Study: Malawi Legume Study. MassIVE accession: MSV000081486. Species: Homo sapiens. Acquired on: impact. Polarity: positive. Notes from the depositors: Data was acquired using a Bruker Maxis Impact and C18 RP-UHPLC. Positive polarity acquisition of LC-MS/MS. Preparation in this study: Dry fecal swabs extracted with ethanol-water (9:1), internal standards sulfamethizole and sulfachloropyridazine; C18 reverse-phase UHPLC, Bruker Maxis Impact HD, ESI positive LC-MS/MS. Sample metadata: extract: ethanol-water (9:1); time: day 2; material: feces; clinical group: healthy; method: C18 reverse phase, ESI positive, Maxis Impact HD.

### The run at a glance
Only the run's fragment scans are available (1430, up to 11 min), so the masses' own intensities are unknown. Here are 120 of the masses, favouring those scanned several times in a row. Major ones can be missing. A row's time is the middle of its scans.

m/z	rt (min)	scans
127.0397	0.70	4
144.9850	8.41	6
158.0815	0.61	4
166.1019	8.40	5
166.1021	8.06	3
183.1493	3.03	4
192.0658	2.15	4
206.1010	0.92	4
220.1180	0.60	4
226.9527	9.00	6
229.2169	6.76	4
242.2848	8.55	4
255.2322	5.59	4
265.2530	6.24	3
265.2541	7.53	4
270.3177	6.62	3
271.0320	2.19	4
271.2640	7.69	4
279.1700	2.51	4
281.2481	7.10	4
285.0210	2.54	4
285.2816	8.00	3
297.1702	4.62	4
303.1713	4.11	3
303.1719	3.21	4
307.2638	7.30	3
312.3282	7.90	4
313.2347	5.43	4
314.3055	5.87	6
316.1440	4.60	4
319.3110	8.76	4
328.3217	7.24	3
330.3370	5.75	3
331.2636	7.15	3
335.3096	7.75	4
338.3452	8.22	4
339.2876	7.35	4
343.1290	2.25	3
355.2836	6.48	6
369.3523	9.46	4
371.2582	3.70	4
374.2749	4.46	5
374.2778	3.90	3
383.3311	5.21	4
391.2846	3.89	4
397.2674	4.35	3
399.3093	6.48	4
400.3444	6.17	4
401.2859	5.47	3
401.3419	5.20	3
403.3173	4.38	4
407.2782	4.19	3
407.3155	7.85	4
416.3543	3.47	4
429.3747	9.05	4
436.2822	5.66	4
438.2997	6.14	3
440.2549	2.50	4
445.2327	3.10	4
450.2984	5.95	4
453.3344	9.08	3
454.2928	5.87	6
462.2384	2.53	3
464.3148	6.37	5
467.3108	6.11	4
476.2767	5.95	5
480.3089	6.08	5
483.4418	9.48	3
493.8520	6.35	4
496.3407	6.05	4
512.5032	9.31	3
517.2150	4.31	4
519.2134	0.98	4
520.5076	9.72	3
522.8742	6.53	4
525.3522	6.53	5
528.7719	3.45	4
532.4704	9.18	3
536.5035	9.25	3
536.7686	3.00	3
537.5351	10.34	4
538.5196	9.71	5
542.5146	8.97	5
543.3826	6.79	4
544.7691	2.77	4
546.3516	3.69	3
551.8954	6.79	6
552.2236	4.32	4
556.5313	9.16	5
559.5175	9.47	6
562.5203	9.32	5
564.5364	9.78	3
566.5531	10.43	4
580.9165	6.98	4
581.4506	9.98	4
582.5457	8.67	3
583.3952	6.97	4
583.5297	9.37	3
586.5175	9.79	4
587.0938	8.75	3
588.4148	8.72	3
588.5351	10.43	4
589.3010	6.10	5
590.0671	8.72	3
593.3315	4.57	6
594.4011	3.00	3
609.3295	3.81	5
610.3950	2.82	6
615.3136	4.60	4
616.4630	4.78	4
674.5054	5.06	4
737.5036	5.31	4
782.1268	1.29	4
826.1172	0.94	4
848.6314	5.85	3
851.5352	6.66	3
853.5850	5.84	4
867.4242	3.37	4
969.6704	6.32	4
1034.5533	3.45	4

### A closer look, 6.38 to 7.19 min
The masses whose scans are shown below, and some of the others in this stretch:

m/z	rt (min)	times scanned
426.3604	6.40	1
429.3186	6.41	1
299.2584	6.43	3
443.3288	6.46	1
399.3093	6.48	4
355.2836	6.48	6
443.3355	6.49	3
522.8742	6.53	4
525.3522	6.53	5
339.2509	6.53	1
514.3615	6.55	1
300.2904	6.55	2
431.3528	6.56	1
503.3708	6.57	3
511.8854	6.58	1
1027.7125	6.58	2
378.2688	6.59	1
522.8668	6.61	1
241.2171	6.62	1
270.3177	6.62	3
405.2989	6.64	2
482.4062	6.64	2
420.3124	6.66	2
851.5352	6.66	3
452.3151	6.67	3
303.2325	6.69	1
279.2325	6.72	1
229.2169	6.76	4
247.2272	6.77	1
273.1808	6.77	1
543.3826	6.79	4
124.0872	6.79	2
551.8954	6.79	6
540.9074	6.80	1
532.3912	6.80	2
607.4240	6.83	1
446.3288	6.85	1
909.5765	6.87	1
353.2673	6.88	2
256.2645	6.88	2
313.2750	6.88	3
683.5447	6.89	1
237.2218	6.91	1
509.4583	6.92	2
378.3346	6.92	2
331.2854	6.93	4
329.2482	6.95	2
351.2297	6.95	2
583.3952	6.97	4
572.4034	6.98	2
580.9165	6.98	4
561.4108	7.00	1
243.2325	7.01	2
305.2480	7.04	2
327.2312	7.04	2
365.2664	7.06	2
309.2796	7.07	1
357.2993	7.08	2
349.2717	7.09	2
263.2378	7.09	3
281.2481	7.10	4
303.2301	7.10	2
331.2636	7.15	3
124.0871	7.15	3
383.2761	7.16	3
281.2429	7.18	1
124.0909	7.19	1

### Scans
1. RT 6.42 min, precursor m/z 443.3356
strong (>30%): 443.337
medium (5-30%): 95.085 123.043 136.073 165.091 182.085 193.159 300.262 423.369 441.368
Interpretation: Tentative composition C23H48NaO6+. Another ion of the same compound would help confirm this.

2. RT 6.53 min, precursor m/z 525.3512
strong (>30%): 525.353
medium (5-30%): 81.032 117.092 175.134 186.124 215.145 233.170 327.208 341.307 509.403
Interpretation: No formula scored well. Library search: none.

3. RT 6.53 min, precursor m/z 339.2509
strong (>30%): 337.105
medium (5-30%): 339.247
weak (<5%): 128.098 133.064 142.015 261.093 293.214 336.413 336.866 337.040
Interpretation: Tentative composition C20H35O4+. A better scan would help confirm this. Some main peaks are unassigned, so the spectrum may be mixed.

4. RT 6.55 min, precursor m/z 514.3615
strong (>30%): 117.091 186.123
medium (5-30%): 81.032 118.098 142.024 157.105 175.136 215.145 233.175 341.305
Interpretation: Fragments with one fitting formula: 118.098 C4H12N3O+. No formula scored well. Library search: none.

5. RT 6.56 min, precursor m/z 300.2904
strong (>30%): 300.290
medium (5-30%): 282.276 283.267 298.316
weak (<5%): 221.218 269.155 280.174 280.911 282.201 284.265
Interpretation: Tentative composition C18H38NO2+.

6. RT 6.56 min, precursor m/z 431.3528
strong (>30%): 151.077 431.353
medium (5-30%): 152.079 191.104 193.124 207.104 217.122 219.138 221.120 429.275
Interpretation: Tentative composition C28H47O3+.

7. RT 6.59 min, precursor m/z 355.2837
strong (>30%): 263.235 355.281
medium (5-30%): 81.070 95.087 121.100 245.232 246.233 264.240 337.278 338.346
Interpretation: A weak lead: MG 18:2, C21H38O4, [M+H]+.

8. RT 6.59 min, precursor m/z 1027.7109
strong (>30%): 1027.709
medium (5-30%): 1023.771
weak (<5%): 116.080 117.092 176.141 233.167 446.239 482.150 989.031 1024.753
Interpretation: Tentative composition C51H104NaO18+. Another ion of the same compound would help confirm this.

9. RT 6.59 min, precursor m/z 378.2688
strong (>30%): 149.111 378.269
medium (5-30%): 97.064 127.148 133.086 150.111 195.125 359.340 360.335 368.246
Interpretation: Fragments with one fitting formula: 127.148 C9H19+. No formula scored well. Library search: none.

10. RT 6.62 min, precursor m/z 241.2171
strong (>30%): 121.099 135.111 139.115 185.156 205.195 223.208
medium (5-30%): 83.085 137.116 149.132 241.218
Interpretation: Mass differences fit H2O to 223.208, 2 H2O to 205.195, C4H8 to 185.156. Ion formula C15H29O2+; adduct and structure open. Some main peaks are unassigned, so the spectrum may be mixed.

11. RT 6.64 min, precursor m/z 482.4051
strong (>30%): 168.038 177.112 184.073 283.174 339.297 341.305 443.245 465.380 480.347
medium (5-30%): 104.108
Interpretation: Mass differences fit NH3 to 465.380. Fragments with one fitting formula: 104.108 C5H14NO+. Commonly read as 104.108 (choline), though other structures fit. No formula scored well. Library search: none.

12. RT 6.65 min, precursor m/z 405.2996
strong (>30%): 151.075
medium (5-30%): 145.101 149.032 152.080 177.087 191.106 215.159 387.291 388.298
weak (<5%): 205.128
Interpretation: Mass differences fit H2O to 387.291. Tentative composition C25H41O4+.
Candidates for C25H40O4 [M+H]+, with the chance of each: 11'-Carboxy-gamma-chromanol, Cc1c(O)cc2c(c1C)OC(C)(CCCC(C)CCCC(C)CCC(=O)O)CC2: 0.22; none of these: 0.78

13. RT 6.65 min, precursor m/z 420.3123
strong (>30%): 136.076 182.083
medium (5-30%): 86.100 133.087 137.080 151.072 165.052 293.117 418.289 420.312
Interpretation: Likely Tyr-C16:0, CCCCCCCCCCCCCCCC(=O)NC(Cc1ccc(O)cc1)C(=O)O or a close isomer (C25H41NO4, [M+H]+). Likely class: Carboxylic acids and derivatives.
Candidates for C25H41NO4 [M+H]+, with the chance of each: Tyr-C16:0, CCCCCCCCCCCCCCCC(=O)NC(Cc1ccc(O)cc1)C(=O)O: 0.44; ethyl 3-(4-hydroxyphenyl)-2-(tetradecanoylamino)propanoate, CCCCCCCCCCCCCC(=O)NC(Cc1ccc(O)cc1)C(=O)OCC: 0.08; none of these: 0.48

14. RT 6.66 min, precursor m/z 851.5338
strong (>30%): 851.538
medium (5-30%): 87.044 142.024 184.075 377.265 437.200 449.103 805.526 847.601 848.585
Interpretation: Mass differences fit CH2O2 to 805.526. Fragments with one fitting formula: 87.044 C4H7O2+. No formula scored well. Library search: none.

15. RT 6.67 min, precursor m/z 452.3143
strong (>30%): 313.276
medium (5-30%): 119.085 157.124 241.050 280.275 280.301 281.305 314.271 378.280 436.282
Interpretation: Candidate ion formulas, none certain: C29H42NO3+ 0.23; C22H47NO6P+ 0.16. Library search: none.

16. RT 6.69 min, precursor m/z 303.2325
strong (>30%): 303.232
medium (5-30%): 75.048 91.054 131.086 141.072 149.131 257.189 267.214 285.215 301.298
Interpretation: Mass differences fit 2 H2O to 267.214, C2H6O to 257.189. Tentative composition C20H31O2+.
Candidates for C20H30O2 [M+H]+, with the chance of each: Oxendolone, CCC1CC2C3CCC4=CC(=O)CCC4C3CCC2(C)C1O: 0.10; Oxogestone, CC(O)C1CCC2C3CCC4=CC(=O)CCC4C3CCC12C: 0.04; Norethandrolone, CCC1(O)CCC2C3CCC4=CC(=O)CCC4C3CCC21C: 0.04; none of these: 0.82

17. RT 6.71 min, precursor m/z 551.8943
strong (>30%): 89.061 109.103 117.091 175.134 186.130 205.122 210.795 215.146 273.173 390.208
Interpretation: Fragments with one fitting formula: 109.103 C8H13+, 89.061 C4H9O2+. Commonly read as 89.061 (polyethylene glycol unit), though other structures fit. No formula scored well. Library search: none.

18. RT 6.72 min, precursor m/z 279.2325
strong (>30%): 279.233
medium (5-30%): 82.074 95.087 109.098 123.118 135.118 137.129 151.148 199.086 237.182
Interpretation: Ion formula C18H31O2+; adduct and structure open.

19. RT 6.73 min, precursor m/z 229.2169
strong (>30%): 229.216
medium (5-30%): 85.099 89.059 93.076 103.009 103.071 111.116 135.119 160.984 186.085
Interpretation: Ion C14H29O2+, likely [M+H]+ of C14H28O2; structure open.

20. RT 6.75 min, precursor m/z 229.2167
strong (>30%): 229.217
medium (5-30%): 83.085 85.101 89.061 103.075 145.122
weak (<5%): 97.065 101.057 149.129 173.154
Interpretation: Mass differences fit C4H8 to 173.154. Ion C14H29O2+, likely [M+H]+ of C14H28O2; structure open. Likely class: Fatty Acyls.

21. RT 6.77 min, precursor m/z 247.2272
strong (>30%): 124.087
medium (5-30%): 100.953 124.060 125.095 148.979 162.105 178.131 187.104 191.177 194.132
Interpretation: Candidate ion formulas, none certain: C14H31O3+ 0.08. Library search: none.

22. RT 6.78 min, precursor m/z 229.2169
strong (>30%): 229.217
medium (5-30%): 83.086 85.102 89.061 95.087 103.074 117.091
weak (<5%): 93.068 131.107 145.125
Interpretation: Ion C14H29O2+, likely [M+H]+ of C14H28O2; structure open.

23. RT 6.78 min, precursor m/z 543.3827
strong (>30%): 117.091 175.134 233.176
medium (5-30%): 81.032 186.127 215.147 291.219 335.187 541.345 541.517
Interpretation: No formula scored well. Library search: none.

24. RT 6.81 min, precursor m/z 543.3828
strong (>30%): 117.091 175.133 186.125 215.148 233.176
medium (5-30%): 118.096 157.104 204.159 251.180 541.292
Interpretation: Candidate ion formulas, none certain: C29H55N2O5S+ 0.12. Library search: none.

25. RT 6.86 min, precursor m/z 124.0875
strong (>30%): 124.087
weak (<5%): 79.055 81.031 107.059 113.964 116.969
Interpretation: Ion C6H10N3+, likely [M+H]+ of C6H9N3; structure open.

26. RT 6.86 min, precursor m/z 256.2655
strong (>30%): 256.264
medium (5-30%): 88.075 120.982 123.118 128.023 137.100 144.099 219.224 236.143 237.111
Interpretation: Tentative composition C16H34NO+. A better scan would help confirm this.

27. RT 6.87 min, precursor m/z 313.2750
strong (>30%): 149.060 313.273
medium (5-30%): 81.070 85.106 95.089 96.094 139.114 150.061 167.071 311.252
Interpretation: Ion formula C19H37O3+; adduct and structure open. A better scan would help confirm this.

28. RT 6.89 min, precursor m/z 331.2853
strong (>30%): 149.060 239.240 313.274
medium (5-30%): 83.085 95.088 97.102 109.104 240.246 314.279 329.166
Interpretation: Mass differences fit H2O to 313.274. Ion formula C19H39O4+; adduct and structure open.

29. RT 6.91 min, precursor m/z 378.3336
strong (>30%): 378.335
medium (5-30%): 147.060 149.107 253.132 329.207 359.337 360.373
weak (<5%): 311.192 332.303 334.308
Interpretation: Ion formula C22H45NNaO2+; adduct and structure open. Another ion of the same compound would help confirm this.

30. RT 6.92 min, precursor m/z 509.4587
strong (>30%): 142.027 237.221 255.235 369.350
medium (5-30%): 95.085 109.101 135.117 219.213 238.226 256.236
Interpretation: Ion formula C32H61O4+; adduct and structure open.

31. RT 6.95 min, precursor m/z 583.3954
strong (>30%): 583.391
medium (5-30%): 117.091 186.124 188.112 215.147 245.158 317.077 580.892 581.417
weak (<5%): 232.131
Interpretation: No formula scored well. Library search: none.

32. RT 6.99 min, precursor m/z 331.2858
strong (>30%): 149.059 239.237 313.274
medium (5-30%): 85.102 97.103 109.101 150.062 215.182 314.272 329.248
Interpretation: Mass differences fit H2O to 313.274. A weak lead: MG 16:0, C19H38O4, [M+H]+.

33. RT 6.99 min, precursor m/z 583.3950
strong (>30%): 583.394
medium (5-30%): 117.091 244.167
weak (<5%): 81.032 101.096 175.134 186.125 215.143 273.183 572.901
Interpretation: No formula scored well. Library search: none.

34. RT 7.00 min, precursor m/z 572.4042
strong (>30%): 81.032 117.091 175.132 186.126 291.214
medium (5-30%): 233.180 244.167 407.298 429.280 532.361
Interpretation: Candidate ion formulas, none certain: C33H54N3O5+ 0.10. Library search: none.

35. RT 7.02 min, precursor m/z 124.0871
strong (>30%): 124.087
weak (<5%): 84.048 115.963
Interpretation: Ion formula C6H10N3+; adduct and structure open. A better scan would help confirm this.

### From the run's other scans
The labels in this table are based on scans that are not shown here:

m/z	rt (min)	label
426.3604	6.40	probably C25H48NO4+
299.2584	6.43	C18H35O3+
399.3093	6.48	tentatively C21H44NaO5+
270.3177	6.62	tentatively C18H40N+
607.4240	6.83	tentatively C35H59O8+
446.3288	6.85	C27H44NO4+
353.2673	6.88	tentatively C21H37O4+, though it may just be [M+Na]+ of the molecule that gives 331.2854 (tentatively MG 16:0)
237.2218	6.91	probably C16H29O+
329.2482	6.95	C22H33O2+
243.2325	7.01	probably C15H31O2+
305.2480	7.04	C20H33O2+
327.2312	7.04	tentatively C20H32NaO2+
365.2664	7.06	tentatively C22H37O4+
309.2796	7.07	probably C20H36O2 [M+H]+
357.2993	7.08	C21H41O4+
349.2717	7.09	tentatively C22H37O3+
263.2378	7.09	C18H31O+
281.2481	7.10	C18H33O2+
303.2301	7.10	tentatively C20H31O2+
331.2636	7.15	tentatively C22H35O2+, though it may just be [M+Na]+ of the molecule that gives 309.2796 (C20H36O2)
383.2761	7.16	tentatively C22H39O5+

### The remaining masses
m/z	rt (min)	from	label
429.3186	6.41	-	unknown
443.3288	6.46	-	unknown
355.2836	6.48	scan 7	tentatively MG 18:2, C21H38O4 [M+H]+
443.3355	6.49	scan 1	tentatively C23H48NaO6+
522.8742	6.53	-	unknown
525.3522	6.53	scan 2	unknown
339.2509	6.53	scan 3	tentatively C20H35O4+ (the spectrum may be mixed)
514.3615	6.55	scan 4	unknown
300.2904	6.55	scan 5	tentatively C18H38NO2+
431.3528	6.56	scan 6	tentatively C28H47O3+
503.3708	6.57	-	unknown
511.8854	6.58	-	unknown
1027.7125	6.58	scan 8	tentatively C51H104NaO18+
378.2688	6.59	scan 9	unknown
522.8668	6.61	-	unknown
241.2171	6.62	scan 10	probably C15H29O2+ (the spectrum may be mixed)
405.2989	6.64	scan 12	tentatively C25H41O4+
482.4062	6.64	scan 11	unknown
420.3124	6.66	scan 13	likely Tyr-C16:0 or an isomer, C25H41NO4 [M+H]+
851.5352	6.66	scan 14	unknown
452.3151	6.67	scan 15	unknown
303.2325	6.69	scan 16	tentatively C20H31O2+
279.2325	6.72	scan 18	probably C18H31O2+
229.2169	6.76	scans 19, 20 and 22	probably C14H28O2 [M+H]+
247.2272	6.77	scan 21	unknown
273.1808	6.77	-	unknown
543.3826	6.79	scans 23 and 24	unknown
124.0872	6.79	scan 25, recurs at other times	probably C6H9N3 [M+H]+ (perhaps background, or a peak's tail)
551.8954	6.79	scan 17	unknown
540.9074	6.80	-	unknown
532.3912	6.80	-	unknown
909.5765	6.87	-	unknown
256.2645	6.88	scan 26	tentatively C16H34NO+
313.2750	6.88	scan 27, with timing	probably [M+H-H2O]+ of the molecule that gives 331.2854 (tentatively MG 16:0)
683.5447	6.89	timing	probably [2M+Na]+ of the molecule that gives 331.2854 (tentatively MG 16:0)
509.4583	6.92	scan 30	probably C32H61O4+
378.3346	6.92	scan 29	probably C22H45NNaO2+
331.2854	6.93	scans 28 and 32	tentatively MG 16:0, C19H38O4 [M+H]+
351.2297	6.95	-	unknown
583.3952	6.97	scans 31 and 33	unknown
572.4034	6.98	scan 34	unknown
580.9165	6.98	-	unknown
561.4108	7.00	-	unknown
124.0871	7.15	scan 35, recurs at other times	probably C6H10N3+ (perhaps background, or a peak's tail)
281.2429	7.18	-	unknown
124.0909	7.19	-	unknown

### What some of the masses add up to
- At 6.93 min, 3 masses probably come from one molecule, tentatively MG 16:0 (C19H38O4): 331.2854 [M+H]+, 313.2750 [M+H-H2O]+ and 683.5447 [2M+Na]+.